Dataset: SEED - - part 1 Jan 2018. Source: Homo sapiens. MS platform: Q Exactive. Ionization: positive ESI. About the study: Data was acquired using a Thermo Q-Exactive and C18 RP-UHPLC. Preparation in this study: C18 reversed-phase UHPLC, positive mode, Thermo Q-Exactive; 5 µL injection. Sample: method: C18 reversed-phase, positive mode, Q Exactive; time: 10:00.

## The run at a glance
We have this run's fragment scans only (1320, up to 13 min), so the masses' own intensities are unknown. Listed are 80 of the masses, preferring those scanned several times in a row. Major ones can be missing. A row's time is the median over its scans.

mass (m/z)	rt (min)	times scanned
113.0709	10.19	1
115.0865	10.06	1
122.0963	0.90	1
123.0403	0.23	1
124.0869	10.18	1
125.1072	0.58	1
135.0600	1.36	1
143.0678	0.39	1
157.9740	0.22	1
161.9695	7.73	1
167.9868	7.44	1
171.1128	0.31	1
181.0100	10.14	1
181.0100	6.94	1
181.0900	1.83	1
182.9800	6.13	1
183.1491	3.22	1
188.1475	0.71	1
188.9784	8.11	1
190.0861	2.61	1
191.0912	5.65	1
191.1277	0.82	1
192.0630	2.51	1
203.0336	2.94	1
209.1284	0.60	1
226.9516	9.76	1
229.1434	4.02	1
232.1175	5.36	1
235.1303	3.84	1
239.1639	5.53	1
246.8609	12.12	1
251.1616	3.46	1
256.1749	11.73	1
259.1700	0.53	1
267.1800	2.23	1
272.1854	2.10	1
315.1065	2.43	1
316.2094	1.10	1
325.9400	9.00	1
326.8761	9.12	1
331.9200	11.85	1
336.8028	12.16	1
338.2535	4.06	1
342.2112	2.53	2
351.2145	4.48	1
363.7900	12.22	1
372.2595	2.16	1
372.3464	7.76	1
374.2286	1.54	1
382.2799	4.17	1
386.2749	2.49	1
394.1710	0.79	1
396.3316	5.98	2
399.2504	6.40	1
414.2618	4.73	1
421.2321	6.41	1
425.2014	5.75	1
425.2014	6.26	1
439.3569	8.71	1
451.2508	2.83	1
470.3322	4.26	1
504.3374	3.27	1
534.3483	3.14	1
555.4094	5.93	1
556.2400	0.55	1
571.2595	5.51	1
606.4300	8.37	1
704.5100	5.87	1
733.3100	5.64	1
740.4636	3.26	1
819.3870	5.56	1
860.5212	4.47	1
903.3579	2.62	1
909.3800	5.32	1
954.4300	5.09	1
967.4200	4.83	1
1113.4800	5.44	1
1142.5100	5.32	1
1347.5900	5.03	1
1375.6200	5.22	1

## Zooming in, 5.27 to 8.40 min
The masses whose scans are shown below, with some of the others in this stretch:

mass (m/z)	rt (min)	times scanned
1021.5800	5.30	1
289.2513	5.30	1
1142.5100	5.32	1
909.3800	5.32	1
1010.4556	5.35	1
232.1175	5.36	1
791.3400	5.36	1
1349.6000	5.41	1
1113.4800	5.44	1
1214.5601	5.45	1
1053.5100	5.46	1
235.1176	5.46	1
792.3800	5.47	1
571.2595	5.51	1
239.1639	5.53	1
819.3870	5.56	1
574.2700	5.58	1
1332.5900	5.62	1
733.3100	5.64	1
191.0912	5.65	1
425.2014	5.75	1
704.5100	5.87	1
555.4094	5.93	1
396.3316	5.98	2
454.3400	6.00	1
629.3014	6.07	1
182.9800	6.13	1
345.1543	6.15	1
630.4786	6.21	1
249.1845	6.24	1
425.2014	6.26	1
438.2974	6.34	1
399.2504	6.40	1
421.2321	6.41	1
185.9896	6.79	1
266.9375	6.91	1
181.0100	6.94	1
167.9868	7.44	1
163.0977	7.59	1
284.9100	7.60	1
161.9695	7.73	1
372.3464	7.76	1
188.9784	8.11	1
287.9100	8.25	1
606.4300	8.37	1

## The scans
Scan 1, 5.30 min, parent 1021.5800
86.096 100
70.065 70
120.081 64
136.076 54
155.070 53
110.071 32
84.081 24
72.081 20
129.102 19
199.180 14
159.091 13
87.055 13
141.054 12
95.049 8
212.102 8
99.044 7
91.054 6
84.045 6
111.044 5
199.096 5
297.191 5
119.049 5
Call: Low-mass fragments fit 159.091 C10H11N2+, 155.070 C8H11O3+, 141.054 C7H9O3+, 136.076 C8H10NO+, 129.102 C6H13N2O+, 120.081 C8H10N+, 111.044 C6H7O2+, 110.071 C5H8N3+, 99.044 C5H7O2+, 95.049 C6H7O+, 91.054 C7H7+, 87.055 C3H7N2O+, 86.096 C5H12N+, 84.081 C5H10N+, 84.045 C4H6NO+, 72.081 C4H10N+, 70.065 C4H8N+. Commonly read as 136.076 (tyrosine immonium), 120.081 (phenylalanine immonium), 110.071 (histidine immonium), though other structures fit. No confident formula. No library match.

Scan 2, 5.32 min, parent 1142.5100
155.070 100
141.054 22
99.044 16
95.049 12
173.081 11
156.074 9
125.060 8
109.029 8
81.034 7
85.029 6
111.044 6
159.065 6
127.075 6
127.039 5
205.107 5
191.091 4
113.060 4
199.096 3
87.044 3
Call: Low-mass fragments fit 173.081 C8H13O4+, 159.065 C7H11O4+, 155.070 C8H11O3+, 141.054 C7H9O3+, 127.075 C7H11O2+, 127.039 C6H7O3+, 125.060 C7H9O2+, 111.044 C6H7O2+, 109.029 C6H5O2+, 99.044 C5H7O2+, 95.049 C6H7O+, 85.029 C4H5O2+, 81.034 C5H5O+. No confident formula. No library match.

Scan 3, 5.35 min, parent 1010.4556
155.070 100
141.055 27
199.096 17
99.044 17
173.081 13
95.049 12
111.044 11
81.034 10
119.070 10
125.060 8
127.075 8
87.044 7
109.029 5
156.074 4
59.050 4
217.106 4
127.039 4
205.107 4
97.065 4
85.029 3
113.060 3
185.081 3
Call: Low-mass fragments fit 155.070 C8H11O3+, 141.055 C7H9O3+, 127.075 C7H11O2+, 125.060 C7H9O2+, 119.070 C5H11O3+, 111.044 C6H7O2+, 99.044 C5H7O2+, 95.049 C6H7O+, 87.044 C4H7O2+, 81.034 C5H5O+. No confident formula. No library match.

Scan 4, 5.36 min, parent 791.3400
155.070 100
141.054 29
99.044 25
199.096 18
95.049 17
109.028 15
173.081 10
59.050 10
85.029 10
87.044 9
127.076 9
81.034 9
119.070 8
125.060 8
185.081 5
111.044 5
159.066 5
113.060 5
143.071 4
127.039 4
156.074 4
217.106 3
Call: Low-mass fragments fit 173.081 C8H13O4+, 155.070 C8H11O3+, 127.076 C7H11O2+, 125.060 C7H9O2+, 119.070 C5H11O3+, 109.028 C6H5O2+, 99.044 C5H7O2+, 95.049 C6H7O+, 87.044 C4H7O2+, 85.029 C4H5O2+, 81.034 C5H5O+, 59.050 C3H7O+. No confident formula. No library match.

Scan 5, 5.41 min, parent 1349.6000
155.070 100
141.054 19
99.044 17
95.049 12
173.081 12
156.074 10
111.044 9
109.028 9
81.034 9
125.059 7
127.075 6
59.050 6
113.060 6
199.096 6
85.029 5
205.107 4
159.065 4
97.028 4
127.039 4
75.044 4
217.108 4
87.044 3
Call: Low-mass fragments fit 173.081 C8H13O4+, 155.070 C8H11O3+, 141.054 C7H9O3+, 127.075 C7H11O2+, 125.059 C7H9O2+, 113.060 C6H9O2+, 111.044 C6H7O2+, 109.028 C6H5O2+, 99.044 C5H7O2+, 95.049 C6H7O+, 85.029 C4H5O2+, 81.034 C5H5O+, 59.050 C3H7O+. No confident formula. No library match.

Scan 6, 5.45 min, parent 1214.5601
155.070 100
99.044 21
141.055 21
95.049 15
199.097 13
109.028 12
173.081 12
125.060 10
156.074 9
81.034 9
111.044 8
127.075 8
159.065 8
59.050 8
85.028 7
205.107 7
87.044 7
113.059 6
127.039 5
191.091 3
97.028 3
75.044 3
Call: Low-mass fragments fit 173.081 C8H13O4+, 159.065 C7H11O4+, 155.070 C8H11O3+, 141.055 C7H9O3+, 127.075 C7H11O2+, 127.039 C6H7O3+, 125.060 C7H9O2+, 113.059 C6H9O2+, 111.044 C6H7O2+, 109.028 C6H5O2+, 99.044 C5H7O2+, 95.049 C6H7O+, 87.044 C4H7O2+, 85.028 C4H5O2+, 81.034 C5H5O+. No confident formula. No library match.

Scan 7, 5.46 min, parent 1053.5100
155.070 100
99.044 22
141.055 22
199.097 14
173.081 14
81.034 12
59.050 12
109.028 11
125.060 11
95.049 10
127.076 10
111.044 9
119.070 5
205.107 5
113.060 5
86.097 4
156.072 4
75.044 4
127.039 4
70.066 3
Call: Low-mass fragments fit 173.081 C8H13O4+, 155.070 C8H11O3+, 141.055 C7H9O3+, 127.076 C7H11O2+, 125.060 C7H9O2+, 119.070 C5H11O3+, 113.060 C6H9O2+, 111.044 C6H7O2+, 109.028 C6H5O2+, 99.044 C5H7O2+, 95.049 C6H7O+, 81.034 C5H5O+. No confident formula. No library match.

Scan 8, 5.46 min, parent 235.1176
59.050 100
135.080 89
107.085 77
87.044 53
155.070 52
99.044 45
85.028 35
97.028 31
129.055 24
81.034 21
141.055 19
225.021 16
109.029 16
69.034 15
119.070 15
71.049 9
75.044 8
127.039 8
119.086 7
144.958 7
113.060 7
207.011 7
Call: C10H19O6+; most likely C10H18O6 as [M+H]+. No structure assigned. (p = 0.84).
Ranked candidates for C10H18O6 [M+H]+: 0.28 COC1OC(CO)C2OC(C)(C)OC2C1O; 0.09 COCC(O)C1OC2OC(C)(C)OC2C1O; 0.05 COC1OC2COC(C)(C)OC2C(O)C1O; 0.04 COC1OC(CO)C(O)C2OC(C)(C)OC12; 0.54 none of these
Annotated peaks: 59.050 C3H7O+; 69.034 C4H5O+; 71.049 C4H7O+; 75.044 C3H7O2+; 81.034 C5H5O+; 85.028 C4H5O2+; 87.044 C4H7O2+; 97.028 C5H5O2+; 99.044 C5H7O2+; 107.085 C8H11+; 109.029 C6H5O2+; 113.060 C6H9O2+; 119.070 C5H11O3+; 119.086 C9H11+; 127.039 C6H7O3+; 129.055 C6H9O3+; 135.080 C9H11O+; 141.055 C7H9O3+; 155.070 C8H11O3+

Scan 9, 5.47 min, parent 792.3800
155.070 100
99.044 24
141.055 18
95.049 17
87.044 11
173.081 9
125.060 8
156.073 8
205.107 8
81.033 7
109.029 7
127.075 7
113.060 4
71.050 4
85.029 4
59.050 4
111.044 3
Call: Low-mass fragments fit 173.081 C8H13O4+, 155.070 C8H11O3+, 141.055 C7H9O3+, 127.075 C7H11O2+, 125.060 C7H9O2+, 109.029 C6H5O2+, 99.044 C5H7O2+, 95.049 C6H7O+, 87.044 C4H7O2+, 81.033 C5H5O+. No confident formula. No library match.

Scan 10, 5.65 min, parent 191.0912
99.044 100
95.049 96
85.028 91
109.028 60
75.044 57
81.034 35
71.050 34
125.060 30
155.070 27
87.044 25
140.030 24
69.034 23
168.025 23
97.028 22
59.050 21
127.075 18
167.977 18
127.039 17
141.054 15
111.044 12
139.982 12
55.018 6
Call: The ion is C8H15O5+. (p = 1.00).
Ranked candidates: 0.10 2,3-dimethoxy-6,8-dioxabicyclo[3.2.1]octan-4-ol, COC1C2COC(O2)C(O)C1OC as [M+H]+; 0.09 COCC1OC(O)C(OC)C(O)C1O as [M+H-H2O]+; 0.81 none of these
Annotated peaks: 55.018 C3H3O+; 59.050 C3H7O+; 69.034 C4H5O+; 71.050 C4H7O+; 75.044 C3H7O2+; 81.034 C5H5O+; 85.028 C4H5O2+; 87.044 C4H7O2+; 95.049 C6H7O+; 97.028 C5H5O2+; 99.044 C5H7O2+ (loss of C3H8O3); 109.028 C6H5O2+; 111.044 C6H7O2+; 125.060 C7H9O2+; 127.039 C6H7O3+; 127.075 C7H11O2+ (loss of CH2O2 + H2O); 141.054 C7H9O3+; 155.070 C8H11O3+ (loss of 2 H2O)

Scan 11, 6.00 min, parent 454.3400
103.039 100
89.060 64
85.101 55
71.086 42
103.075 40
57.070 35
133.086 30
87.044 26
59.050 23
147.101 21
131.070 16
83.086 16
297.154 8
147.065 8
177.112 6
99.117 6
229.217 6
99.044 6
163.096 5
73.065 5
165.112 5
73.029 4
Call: Low-mass fragments fit 163.096 C7H15O4+, 147.101 C7H15O3+, 147.065 C6H11O4+, 133.086 C6H13O3+, 131.070 C6H11O3+, 103.075 C5H11O2+, 103.039 C4H7O3+, 99.117 C7H15+, 99.044 C5H7O2+, 89.060 C4H9O2+, 87.044 C4H7O2+, 85.101 C6H13+, 83.086 C6H11+, 71.086 C5H11+, 59.050 C3H7O+. Commonly read as 133.086 (polyethylene glycol unit), 89.060 (polyethylene glycol unit), though other structures fit. No confident formula. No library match.

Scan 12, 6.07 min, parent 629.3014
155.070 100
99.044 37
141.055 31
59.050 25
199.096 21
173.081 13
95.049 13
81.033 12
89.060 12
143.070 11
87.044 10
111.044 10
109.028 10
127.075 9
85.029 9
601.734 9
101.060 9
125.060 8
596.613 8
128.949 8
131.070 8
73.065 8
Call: Low-mass fragments fit 173.081 C8H13O4+, 155.070 C8H11O3+, 143.070 C7H11O3+, 141.055 C7H9O3+, 131.070 C6H11O3+, 127.075 C7H11O2+, 125.060 C7H9O2+, 111.044 C6H7O2+, 109.028 C6H5O2+, 101.060 C5H9O2+, 99.044 C5H7O2+, 95.049 C6H7O+, 89.060 C4H9O2+, 87.044 C4H7O2+, 85.029 C4H5O2+, 81.033 C5H5O+, 73.065 C4H9O+, 59.050 C3H7O+. No confident formula. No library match.

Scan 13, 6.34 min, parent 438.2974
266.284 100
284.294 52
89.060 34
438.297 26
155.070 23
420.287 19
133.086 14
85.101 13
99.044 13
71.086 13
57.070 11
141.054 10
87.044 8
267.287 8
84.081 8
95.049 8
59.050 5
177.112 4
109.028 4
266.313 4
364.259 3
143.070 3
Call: C21H45NO6P+; most likely C21H44NO6P as [M+H]+. No structure assigned. (p = 0.91). Likely class: Glycerophospholipids.
Ranked candidates for C21H44NO6P [M+H]+: 0.09 CCCCCCCCCCCCCC=CCC(N)COP(=O)(O)OCC(O)CO (in silico); 0.03 CCCCCCCCCCCCCCC=CNCCOP(=O)(O)OCC(O)CO (in silico); 0.88 none of these
Annotated peaks: 57.070 C4H9+; 59.050 C3H7O+; 71.086 C5H11+; 84.081 C5H10N+; 85.101 C6H13+; 87.044 C4H7O2+; 95.049 C6H7O+; 99.044 C5H7O2+; 141.054 C7H9O3+; 155.070 C8H11O3+; 266.284 C18H36N+; 284.294 C18H38NO+; 420.287 C21H43NO5P+ (loss of H2O); 438.297 precursor

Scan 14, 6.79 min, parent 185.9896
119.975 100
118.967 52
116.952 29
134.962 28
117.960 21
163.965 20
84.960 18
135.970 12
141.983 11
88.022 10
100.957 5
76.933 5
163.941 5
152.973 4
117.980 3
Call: Reads as inorganic or metal-containing ion. (p = 0.80)

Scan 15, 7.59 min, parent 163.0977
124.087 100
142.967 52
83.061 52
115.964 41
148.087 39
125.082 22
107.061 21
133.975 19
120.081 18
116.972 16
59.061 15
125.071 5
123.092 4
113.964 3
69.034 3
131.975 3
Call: Best ion formula, uncertain: C8H11N4+. (p = 0.73).
Annotated peaks: 59.061 C2H7N2+; 83.061 C4H7N2+ (loss of C4H4N2); 107.061 C6H7N2+ (loss of C2H4N2); 124.087 C6H10N3+ (loss of C2HN); 125.082 C5H9N4+ (loss of C3H2)

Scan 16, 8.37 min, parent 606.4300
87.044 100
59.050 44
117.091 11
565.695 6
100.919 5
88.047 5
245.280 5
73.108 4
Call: Ranked ion formulas (unconfirmed): C42H56NO2+ 0.64. Assuming C42H56NO2+: assigned product ions: 117.091 C6H13O2+, 87.044 C4H7O2+, 59.050 C3H7O+. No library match.

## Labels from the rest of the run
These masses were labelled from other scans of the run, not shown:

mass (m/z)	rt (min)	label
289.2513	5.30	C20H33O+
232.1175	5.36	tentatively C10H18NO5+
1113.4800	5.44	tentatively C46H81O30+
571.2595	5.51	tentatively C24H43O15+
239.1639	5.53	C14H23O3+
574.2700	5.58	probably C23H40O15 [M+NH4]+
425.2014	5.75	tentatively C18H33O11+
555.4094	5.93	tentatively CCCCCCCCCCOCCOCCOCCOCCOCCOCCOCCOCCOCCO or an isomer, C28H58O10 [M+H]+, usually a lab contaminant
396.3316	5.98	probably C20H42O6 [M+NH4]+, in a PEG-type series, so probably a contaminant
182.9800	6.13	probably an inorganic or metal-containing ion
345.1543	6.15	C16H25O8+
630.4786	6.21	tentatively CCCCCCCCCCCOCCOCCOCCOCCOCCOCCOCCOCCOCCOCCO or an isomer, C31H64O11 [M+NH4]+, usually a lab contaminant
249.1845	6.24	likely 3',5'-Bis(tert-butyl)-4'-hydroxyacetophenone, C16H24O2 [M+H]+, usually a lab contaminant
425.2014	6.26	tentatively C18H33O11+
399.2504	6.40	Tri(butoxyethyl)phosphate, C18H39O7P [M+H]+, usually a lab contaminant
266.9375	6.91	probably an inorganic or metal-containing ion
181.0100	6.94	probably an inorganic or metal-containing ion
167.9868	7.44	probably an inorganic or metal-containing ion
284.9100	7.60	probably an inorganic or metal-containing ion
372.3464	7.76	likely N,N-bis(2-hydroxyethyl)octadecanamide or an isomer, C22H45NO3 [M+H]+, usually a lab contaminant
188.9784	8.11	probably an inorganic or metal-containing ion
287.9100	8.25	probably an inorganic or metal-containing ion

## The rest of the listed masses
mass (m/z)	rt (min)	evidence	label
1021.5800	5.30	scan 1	unknown
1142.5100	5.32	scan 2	unknown
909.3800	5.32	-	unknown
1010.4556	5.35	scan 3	unknown
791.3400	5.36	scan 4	unknown
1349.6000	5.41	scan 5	unknown
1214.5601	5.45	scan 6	unknown
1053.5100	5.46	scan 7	unknown
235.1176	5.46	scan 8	probably C10H18O6 [M+H]+
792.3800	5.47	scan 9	unknown
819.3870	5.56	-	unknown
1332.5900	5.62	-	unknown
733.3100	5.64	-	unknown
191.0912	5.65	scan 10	C8H15O5+
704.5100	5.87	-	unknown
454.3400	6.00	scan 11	unknown
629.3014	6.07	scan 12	unknown
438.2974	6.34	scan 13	probably C21H44NO6P [M+H]+
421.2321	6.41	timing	probably [M+Na]+ of the molecule that gives 399.2504 (Tri(butoxyethyl)phosphate), usually a lab contaminant
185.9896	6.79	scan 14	probably an inorganic or metal-containing ion
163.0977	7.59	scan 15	tentatively C8H11N4+
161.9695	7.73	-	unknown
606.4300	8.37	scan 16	unknown

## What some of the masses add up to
- At 6.40 min, 2 masses probably come from one molecule, Tri(butoxyethyl)phosphate (C18H39O7P), usually a lab contaminant: 399.2504 [M+H]+ and 421.2321 [M+Na]+.